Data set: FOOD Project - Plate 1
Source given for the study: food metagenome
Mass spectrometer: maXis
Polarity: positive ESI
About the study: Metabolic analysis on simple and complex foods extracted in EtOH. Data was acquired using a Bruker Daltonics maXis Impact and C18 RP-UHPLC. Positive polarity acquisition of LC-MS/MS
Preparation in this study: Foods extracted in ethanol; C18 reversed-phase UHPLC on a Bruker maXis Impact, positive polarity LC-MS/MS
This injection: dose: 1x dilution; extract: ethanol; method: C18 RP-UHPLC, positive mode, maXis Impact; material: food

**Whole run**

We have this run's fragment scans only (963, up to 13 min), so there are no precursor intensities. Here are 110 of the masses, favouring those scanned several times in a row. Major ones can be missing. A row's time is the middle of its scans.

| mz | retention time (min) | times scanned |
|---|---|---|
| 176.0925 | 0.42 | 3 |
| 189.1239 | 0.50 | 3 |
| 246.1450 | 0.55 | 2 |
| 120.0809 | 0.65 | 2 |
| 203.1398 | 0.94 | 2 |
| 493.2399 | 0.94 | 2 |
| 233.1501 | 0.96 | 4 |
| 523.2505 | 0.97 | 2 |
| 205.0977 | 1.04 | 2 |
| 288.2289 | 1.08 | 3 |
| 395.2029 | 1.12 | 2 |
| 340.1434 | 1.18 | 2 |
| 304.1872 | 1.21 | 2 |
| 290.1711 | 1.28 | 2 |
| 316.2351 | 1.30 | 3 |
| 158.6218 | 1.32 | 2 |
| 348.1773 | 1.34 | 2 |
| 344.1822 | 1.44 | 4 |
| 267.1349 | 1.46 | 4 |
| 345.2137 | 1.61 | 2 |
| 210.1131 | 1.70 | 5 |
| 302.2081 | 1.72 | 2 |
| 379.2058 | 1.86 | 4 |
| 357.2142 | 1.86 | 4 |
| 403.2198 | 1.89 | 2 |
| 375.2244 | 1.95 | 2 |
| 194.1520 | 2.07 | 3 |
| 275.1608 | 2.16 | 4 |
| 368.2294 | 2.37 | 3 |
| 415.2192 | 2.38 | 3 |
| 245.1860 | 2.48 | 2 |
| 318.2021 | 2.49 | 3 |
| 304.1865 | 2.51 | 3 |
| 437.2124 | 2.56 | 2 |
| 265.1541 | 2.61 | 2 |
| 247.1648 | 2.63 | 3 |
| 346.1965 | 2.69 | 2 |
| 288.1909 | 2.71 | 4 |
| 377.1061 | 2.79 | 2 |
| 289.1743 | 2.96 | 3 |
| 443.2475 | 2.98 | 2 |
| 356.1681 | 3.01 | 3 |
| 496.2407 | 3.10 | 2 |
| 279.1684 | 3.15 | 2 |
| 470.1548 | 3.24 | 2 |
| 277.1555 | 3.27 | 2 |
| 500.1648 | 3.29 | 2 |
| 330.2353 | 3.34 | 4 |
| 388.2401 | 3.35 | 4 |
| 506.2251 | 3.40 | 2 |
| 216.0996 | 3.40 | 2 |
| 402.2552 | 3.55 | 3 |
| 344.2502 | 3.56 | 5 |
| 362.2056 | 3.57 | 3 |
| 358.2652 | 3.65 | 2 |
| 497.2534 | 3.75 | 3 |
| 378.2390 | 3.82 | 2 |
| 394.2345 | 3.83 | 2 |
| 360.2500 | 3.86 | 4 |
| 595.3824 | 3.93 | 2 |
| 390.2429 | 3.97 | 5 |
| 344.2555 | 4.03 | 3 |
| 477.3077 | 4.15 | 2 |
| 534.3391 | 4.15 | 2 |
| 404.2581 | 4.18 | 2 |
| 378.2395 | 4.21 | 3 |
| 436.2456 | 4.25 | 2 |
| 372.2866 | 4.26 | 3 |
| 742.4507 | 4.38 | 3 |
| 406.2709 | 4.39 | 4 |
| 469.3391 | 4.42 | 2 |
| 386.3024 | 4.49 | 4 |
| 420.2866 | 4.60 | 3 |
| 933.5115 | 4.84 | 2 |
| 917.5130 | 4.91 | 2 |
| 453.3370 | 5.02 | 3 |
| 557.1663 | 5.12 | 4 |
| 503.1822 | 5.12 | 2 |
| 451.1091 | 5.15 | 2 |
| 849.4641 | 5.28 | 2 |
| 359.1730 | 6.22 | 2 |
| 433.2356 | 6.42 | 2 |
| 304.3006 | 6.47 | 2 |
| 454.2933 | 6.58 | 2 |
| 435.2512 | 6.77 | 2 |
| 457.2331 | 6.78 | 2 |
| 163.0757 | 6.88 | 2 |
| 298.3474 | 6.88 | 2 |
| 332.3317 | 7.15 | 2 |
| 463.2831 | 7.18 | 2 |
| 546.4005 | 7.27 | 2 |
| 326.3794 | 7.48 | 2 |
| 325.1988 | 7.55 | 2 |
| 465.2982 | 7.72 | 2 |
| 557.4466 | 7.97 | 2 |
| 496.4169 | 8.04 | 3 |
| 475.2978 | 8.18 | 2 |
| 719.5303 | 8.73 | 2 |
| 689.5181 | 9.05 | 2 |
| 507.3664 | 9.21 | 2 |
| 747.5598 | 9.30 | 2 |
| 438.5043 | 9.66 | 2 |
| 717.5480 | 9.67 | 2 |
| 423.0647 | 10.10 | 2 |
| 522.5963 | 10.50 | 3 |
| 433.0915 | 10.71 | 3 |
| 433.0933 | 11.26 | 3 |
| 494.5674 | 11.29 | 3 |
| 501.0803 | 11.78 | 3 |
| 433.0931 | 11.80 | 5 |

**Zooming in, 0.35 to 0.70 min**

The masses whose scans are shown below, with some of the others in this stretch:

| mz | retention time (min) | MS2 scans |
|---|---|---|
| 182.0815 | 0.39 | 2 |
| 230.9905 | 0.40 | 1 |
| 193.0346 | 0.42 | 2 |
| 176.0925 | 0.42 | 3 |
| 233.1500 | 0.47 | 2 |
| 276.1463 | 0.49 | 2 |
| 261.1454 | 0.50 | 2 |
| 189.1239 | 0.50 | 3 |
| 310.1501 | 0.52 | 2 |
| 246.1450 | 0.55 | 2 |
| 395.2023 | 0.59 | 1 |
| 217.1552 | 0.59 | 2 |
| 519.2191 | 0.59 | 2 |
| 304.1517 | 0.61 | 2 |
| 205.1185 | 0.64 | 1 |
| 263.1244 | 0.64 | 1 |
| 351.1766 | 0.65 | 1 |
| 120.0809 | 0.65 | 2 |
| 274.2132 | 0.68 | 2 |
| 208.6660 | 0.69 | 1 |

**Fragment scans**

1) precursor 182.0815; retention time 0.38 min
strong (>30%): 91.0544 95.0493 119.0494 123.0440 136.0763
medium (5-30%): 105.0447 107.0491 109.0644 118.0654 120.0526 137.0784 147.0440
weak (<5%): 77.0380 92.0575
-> Neutral formula C9H11NO3 ([M+H]+); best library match Tyrosine, SMILES NC(Cc1ccc(O)cc1)C(=O)O.
Peak assignments: 77.0380 C6H5+ phenyl | 91.0544 C7H7+ benzyl/tropylium | 95.0493 C6H7O+ (*c1ccc(O)cc1) | 107.0491 C7H7O+ hydroxybenzyl | 109.0644 C7H9O+ (*Cc1ccc(O)cc1) | 118.0654 C8H8N+ | 119.0494 C8H7O+ | 123.0440 C7H7O2+ | 136.0763 C8H10NO+ tyrosine immonium | 147.0440 C9H7O2+

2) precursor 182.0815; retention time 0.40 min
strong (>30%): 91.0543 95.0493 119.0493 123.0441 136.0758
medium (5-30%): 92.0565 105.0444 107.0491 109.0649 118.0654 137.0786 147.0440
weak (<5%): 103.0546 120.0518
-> Neutral formula C9H11NO3 ([M+H]+); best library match Tyrosine, SMILES NC(Cc1ccc(O)cc1)C(=O)O. Class: Carboxylic acids and derivatives.
Peak assignments: 91.0543 C7H7+ benzyl/tropylium | 95.0493 C6H7O+ (*c1ccc(O)cc1) | 103.0546 C8H7+ | 107.0491 C7H7O+ hydroxybenzyl | 109.0649 C7H9O+ (*Cc1ccc(O)cc1) | 118.0654 C8H8N+ | 119.0493 C8H7O+ | 123.0441 C7H7O2+ | 136.0758 C8H10NO+ tyrosine immonium | 147.0440 C9H7O2+

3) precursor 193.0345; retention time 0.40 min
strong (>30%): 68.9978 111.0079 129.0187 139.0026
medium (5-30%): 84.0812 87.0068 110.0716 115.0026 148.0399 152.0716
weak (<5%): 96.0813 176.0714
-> Citric acid, C6H8O7, [M+H]+, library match (level 2). SMILES O=C(O)CC(O)(CC(=O)O)C(=O)O.
Peak assignments: 68.9978 C3HO2+ | 111.0079 C5H3O3+ | 115.0026 C4H3O4+ | 129.0187 C5H5O4+

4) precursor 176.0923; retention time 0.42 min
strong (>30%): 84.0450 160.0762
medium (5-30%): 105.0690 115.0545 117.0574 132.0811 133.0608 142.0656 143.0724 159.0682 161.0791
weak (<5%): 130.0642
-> Tentative composition C7H14NO4+. Much of the strong signal is not assigned to this ion.

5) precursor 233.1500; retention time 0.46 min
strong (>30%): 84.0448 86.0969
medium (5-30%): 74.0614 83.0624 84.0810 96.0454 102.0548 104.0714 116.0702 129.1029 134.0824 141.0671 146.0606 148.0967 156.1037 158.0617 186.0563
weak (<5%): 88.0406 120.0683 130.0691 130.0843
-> The ion is C10H21N2O4+. Confidence 0.99. Class: Carboxylic acids and derivatives.
Peak assignments: 84.0448 C4H6NO+ | 84.0810 C5H10N+ | 86.0969 C5H12N+ | 96.0454 C5H6NO+ | 102.0548 C4H8NO2+ | 104.0714 C4H10NO2+ | 116.0702 C5H10NO2+ | 134.0824 C5H12NO3+ | 148.0967 C6H14NO3+

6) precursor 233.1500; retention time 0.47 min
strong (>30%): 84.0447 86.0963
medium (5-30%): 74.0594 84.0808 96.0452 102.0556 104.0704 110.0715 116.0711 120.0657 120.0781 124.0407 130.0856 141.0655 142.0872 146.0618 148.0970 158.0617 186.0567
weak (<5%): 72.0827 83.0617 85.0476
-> The ion is C10H21N2O4+. Confidence 0.99.
Peak assignments: 74.0594 C3H8NO+ | 84.0447 C4H6NO+ | 84.0808 C5H10N+ | 86.0963 C5H12N+ | 96.0452 C5H6NO+ | 102.0556 C4H8NO2+ | 104.0704 C4H10NO2+ | 116.0711 C5H10NO2+ | 130.0856 C6H12NO2+ | 142.0872 C7H12NO2+ | 148.0970 C6H14NO3+

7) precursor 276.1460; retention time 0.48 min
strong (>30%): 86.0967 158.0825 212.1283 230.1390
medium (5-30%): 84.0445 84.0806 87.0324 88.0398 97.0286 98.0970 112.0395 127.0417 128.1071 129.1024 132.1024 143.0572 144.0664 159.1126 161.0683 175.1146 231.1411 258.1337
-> The ion is C12H22NO6+. Confidence 0.98. Class: Carboxylic acids and derivatives.
Peak assignments: 84.0445 C4H6NO+ | 84.0806 C5H10N+ | 86.0967 C5H12N+ | 88.0398 C3H6NO2+ | 97.0286 C5H5O2+ | 98.0970 C6H12N+ | 112.0395 C5H6NO2+ | 128.1071 C7H14NO+ | 132.1024 C6H14NO2+ | 144.0664 C6H10NO3+ | 158.0825 C7H12NO3+ | 212.1283 C11H18NO3+ | 230.1390 C11H20NO4+ | 258.1337 C12H20NO5+
Possible structures for C12H23NO7 [M+H-H2O]+ (probability): CC(C)CC(NC(C=O)C(O)C(O)C(O)CO)C(=O)O: 46% | CC(C)CC(NCC(=O)C(O)C(O)C(O)CO)C(=O)O: 6% | something else: 48%

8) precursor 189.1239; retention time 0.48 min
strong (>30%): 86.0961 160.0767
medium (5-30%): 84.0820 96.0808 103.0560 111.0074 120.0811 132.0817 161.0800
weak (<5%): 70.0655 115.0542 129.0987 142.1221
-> C8H17N2O3+; most likely C8H16N2O3 as [M+H]+. No structure assigned. Confidence 0.92.
Peak assignments: 70.0655 C4H8N+ | 86.0961 C5H12N+ | 96.0808 C6H10N+

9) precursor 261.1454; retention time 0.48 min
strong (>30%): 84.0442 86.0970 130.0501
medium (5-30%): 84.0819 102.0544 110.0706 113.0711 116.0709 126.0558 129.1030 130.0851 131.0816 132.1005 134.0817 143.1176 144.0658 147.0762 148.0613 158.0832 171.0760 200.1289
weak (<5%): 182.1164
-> C11H21N2O5+; most likely C11H20N2O5 as [M+H]+. No structure assigned. Confidence 0.94. Class: Carboxylic acids and derivatives.
Peak assignments: 84.0442 C4H6NO+ | 84.0819 C5H10N+ | 86.0970 C5H12N+ | 102.0544 C4H8NO2+ | 113.0711 C5H9N2O+ | 116.0709 C5H10NO2+ | 126.0558 C6H8NO2+ | 130.0501 C5H8NO3+ | 131.0816 C5H11N2O2+ | 134.0817 C5H12NO3+ | 143.1176 C7H15N2O+ | 144.0658 C6H10NO3+ | 147.0762 C5H11N2O3+ | 148.0613 C5H10NO4+ | 171.0760 C7H11N2O3+ | 200.1289 C10H18NO3+

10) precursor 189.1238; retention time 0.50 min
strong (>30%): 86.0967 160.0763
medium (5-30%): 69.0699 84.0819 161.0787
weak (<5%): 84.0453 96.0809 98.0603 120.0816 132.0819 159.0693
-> C8H17N2O3+; most likely C8H16N2O3 as [M+H]+. No structure assigned. Confidence 0.93. Class: Carboxylic acids and derivatives.
Peak assignments: 69.0699 C5H9+ | 84.0453 C4H6NO+ | 84.0819 C5H10N+ | 86.0967 C5H12N+ | 96.0809 C6H10N+ | 98.0603 C5H8NO+

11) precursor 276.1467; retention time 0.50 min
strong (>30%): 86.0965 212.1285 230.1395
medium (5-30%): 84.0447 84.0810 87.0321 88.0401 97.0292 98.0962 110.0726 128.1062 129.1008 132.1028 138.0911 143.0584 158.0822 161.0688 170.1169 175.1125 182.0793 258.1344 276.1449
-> Small ions: 158.0822 C7H12NO3+, 132.1028 C6H14NO2+, 98.0962 C6H12N+, 97.0292 C5H5O2+, 88.0401 C3H6NO2+, 86.0965 C5H12N+, 84.0810 C5H10N+, 84.0447 C4H6NO+.

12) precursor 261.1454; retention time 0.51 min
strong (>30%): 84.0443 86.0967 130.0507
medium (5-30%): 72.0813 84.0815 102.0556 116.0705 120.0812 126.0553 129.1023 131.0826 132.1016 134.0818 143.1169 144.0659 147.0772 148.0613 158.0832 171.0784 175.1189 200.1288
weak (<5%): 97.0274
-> C11H21N2O5+; most likely C11H20N2O5 as [M+H]+. No structure assigned. Confidence 0.92.
Peak assignments: 72.0813 C4H10N+ | 84.0443 C4H6NO+ | 84.0815 C5H10N+ | 86.0967 C5H12N+ | 102.0556 C4H8NO2+ | 116.0705 C5H10NO2+ | 126.0553 C6H8NO2+ | 130.0507 C5H8NO3+ | 131.0826 C5H11N2O2+ | 132.1016 C6H14NO2+ | 134.0818 C5H12NO3+ | 144.0659 C6H10NO3+ | 147.0772 C5H11N2O3+ | 148.0613 C5H10NO4+ | 200.1288 C10H18NO3+

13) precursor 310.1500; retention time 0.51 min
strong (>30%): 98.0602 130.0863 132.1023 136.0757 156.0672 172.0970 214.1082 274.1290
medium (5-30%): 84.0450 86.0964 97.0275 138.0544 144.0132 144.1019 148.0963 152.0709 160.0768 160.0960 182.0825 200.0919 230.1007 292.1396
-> C12H24NO8+; most likely C12H23NO8 as [M+H]+. No structure assigned. Confidence 0.97.
Peak assignments: 84.0450 C4H6NO+ | 86.0964 C5H12N+ | 98.0602 C5H8NO+ | 130.0863 C6H12NO2+ | 132.1023 C6H14NO2+ | 136.0757 C8H10NO+ | 138.0544 C7H8NO2+ | 144.1019 C7H14NO2+ | 148.0963 C6H14NO3+ | 152.0709 C8H10NO2+ | 160.0768 C10H10NO+ | 172.0970 C8H14NO3+ | 182.0825 C9H12NO3+ | 200.0919 C9H14NO4+ | 214.1082 C10H16NO4+ | 274.1290 C12H20NO6+ | 292.1396 C12H22NO7+

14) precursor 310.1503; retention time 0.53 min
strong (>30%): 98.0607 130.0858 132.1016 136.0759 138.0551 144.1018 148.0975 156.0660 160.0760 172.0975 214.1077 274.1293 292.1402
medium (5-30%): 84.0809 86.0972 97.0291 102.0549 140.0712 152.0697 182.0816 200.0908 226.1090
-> C12H24NO8+; most likely C12H23NO8 as [M+H]+. No structure assigned. Confidence 0.97.
Peak assignments: 84.0809 C5H10N+ | 86.0972 C5H12N+ | 97.0291 C5H5O2+ | 98.0607 C5H8NO+ | 102.0549 C4H8NO2+ | 130.0858 C6H12NO2+ | 132.1016 C6H14NO2+ | 136.0759 C8H10NO+ | 138.0551 C7H8NO2+ | 140.0712 C7H10NO2+ | 144.1018 C7H14NO2+ | 148.0975 C6H14NO3+ | 156.0660 C7H10NO3+ | 160.0760 C10H10NO+ | 172.0975 C8H14NO3+ | 182.0816 C9H12NO3+ | 214.1077 C10H16NO4+ | 274.1293 C12H20NO6+ | 292.1402 C12H22NO7+

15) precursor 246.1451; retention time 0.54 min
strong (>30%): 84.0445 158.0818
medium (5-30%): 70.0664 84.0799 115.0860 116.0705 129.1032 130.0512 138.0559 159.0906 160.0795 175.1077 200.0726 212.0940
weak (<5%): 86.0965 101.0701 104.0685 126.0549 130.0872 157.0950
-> C10H20N3O4+; most likely C10H19N3O4 as [M+H]+. No structure assigned. Confidence 0.92.
Peak assignments: 84.0445 C4H6NO+ | 86.0965 C5H12N+ | 115.0860 C5H11N2O+ | 116.0705 C5H10NO2+ | 126.0549 C6H8NO2+ | 130.0872 C6H12NO2+ | 138.0559 C7H8NO2+ | 158.0818 C7H12NO3+ | 175.1077 C7H15N2O3+

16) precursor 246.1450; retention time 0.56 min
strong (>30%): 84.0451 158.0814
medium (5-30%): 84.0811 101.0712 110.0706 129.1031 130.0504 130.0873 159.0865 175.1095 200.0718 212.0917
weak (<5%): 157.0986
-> C10H20N3O4+; most likely C10H19N3O4 as [M+H]+. No structure assigned. Confidence 0.93. Class: Carboxylic acids and derivatives.
Peak assignments: 84.0451 C4H6NO+ | 84.0811 C5H10N+ | 101.0712 C4H9N2O+ | 110.0706 C5H8N3+ | 130.0504 C5H8NO3+ | 130.0873 C6H12NO2+ | 158.0814 C7H12NO3+

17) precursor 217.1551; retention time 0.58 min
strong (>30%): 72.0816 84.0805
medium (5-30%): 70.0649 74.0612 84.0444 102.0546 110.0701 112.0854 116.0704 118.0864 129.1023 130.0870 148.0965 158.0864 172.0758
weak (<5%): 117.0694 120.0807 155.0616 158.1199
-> C10H21N2O3+; most likely C10H20N2O3 as [M+H]+. No structure assigned. Confidence 0.79. Class: Carboxylic acids and derivatives.
Peak assignments: 70.0649 C4H8N+ | 72.0816 C4H10N+ | 74.0612 C3H8NO+ | 84.0444 C4H6NO+ | 84.0805 C5H10N+ | 102.0546 C4H8NO2+ | 116.0704 C5H10NO2+ | 117.0694 C9H9+ | 118.0864 C5H12NO2+ | 130.0870 C6H12NO2+ | 148.0965 C6H14NO3+
Possible structures for C10H20N2O3 [M+H]+ (probability): 2-[[(2S)-2-amino-3-methylbutanoyl]amino]pentanoic acid, CCCC(NC(=O)C(N)C(C)C)C(=O)O: 16% | 2-(2-aminopentanoylamino)-3-methylbutanoic acid, CCCC(N)C(=O)NC(C(=O)O)C(C)C: 10% | Valylvaline, CC(C)C(N)C(=O)NC(C(=O)O)C(C)C: 3% | something else: 71%

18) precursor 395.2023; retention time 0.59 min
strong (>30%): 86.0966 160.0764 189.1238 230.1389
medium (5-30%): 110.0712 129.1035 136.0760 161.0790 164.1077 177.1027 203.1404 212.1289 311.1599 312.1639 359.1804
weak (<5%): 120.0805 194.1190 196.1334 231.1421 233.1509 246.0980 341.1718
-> Candidate ion formulas, none certain: C16H31N2O9+, score 0.53. Top candidate: [M+H]+ of C16H30N2O9. Assuming C16H31N2O9+: peaks explained: 359.1804 C16H27N2O7+, 341.1718 C16H25N2O6+, 311.1599 C15H23N2O5+, 246.0980 C10H16NO6+, 233.1509 C10H21N2O4+, 230.1389 C11H20NO4+, 212.1289 C11H18NO3+, 203.1404 C9H19N2O3+, 196.1334 C11H18NO2+, 189.1238 C8H17N2O3+, 177.1027 C10H13N2O+, 164.1077 C10H14NO+, 160.0764 C10H10NO+, 136.0760 C8H10NO+, 86.0966 C5H12N+. Mass differences fit 2 H2O to 359.1804.

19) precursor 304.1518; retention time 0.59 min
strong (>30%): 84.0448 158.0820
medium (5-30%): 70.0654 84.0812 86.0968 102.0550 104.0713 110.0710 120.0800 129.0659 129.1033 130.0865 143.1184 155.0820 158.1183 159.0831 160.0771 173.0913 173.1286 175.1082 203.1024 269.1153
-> C12H22N3O6+; most likely C12H21N3O6 as [M+H]+. No structure assigned. Confidence 0.97.
Peak assignments: 70.0654 C4H8N+ | 84.0448 C4H6NO+ | 84.0812 C5H10N+ | 86.0968 C5H12N+ | 102.0550 C4H8NO2+ | 104.0713 C4H10NO2+ | 110.0710 C5H8N3+ | 129.0659 C5H9N2O2+ | 130.0865 C6H12NO2+ | 143.1184 C7H15N2O+ | 155.0820 C7H11N2O2+ | 158.0820 C7H12NO3+ | 158.1183 C8H16NO2+ | 173.1286 C8H17N2O2+ | 175.1082 C7H15N2O3+ | 203.1024 C8H15N2O4+

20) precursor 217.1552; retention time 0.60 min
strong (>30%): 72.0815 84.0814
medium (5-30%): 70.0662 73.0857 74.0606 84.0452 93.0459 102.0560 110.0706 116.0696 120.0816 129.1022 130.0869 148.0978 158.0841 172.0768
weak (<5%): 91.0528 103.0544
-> C10H21N2O3+; most likely C10H20N2O3 as [M+H]+. No structure assigned. Confidence 0.93. Class: Carboxylic acids and derivatives.
Peak assignments: 70.0662 C4H8N+ | 72.0815 C4H10N+ | 74.0606 C3H8NO+ | 84.0452 C4H6NO+ | 84.0814 C5H10N+ | 93.0459 C5H5N2+ | 102.0560 C4H8NO2+ | 103.0544 C8H7+ | 130.0869 C6H12NO2+ | 148.0978 C6H14NO3+

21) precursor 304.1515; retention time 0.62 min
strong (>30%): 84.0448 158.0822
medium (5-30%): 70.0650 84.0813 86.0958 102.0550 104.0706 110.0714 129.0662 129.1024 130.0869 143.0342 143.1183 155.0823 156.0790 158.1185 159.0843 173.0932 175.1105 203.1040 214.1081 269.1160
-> C12H22N3O6+; most likely C12H21N3O6 as [M+H]+. No structure assigned. Confidence 0.97.
Peak assignments: 70.0650 C4H8N+ | 84.0448 C4H6NO+ | 84.0813 C5H10N+ | 86.0958 C5H12N+ | 102.0550 C4H8NO2+ | 104.0706 C4H10NO2+ | 110.0714 C5H8N3+ | 129.0662 C5H9N2O2+ | 130.0869 C6H12NO2+ | 143.0342 C6H7O4+ | 143.1183 C7H15N2O+ | 155.0823 C7H11N2O2+ | 158.0822 C7H12NO3+ | 158.1185 C8H16NO2+ | 173.0932 C7H13N2O3+ | 175.1105 C10H13N3+• | 203.1040 C8H15N2O4+ | 214.1081 C10H16NO4+

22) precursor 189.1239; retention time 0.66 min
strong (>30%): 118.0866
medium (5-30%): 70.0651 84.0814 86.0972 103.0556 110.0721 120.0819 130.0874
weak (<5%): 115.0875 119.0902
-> C8H17N2O3+; most likely C8H16N2O3 as [M+H]+. No structure assigned. Confidence 0.92.
Peak assignments: 70.0651 C4H8N+ | 84.0814 C5H10N+ | 86.0972 C5H12N+ | 115.0875 C5H11N2O+ | 118.0866 C5H12NO2+ | 130.0874 C6H12NO2+
Possible structures for C8H16N2O3 [M+H]+ (probability): Ala-Val, CC(N)C(=O)NC(C(=O)O)C(C)C: 11% | N-alpha-acetyllysine, CC(=O)NC(CCCCN)C(=O)O: 5% | 2-(3-aminopropanoylamino)-3-methylbutanoic acid, CC(C)C(NC(=O)CCN)C(=O)O: 4% | something else: 80%

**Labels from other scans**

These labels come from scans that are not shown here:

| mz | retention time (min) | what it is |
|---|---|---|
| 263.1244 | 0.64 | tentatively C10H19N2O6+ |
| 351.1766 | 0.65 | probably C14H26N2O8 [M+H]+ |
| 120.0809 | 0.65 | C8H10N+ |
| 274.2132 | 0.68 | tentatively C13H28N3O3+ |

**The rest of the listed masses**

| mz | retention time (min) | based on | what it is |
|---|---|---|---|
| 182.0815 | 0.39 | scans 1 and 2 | putatively Tyrosine, C9H11NO3 [M+H]+ |
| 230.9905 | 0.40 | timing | probably [M+K]+ of the molecule that gives 193.0346 (putatively Citric acid) |
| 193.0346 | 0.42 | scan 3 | putatively Citric acid, C6H8O7 [M+H]+ |
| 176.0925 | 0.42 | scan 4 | tentatively C7H14NO4+ (the spectrum may be mixed) |
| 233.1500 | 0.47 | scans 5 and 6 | C10H21N2O4+ |
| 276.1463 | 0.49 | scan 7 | C12H22NO6+ |
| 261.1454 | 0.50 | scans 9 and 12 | probably C11H20N2O5 [M+H]+ |
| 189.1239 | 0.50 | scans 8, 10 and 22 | probably C8H16N2O3 [M+H]+ |
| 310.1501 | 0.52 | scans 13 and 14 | probably C12H23NO8 [M+H]+ |
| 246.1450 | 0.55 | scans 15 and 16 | probably C10H19N3O4 [M+H]+ |
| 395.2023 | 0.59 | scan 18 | unlabelled |
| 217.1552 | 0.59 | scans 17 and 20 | probably C10H20N2O3 [M+H]+ |
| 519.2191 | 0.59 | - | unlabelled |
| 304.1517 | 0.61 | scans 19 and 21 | probably C12H21N3O6 [M+H]+ |
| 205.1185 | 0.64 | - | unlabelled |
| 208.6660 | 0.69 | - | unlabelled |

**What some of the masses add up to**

- At 0.42 min, 2 masses probably come from one molecule, putatively Citric acid (C6H8O7): 193.0346 [M+H]+ and 230.9905 [M+K]+.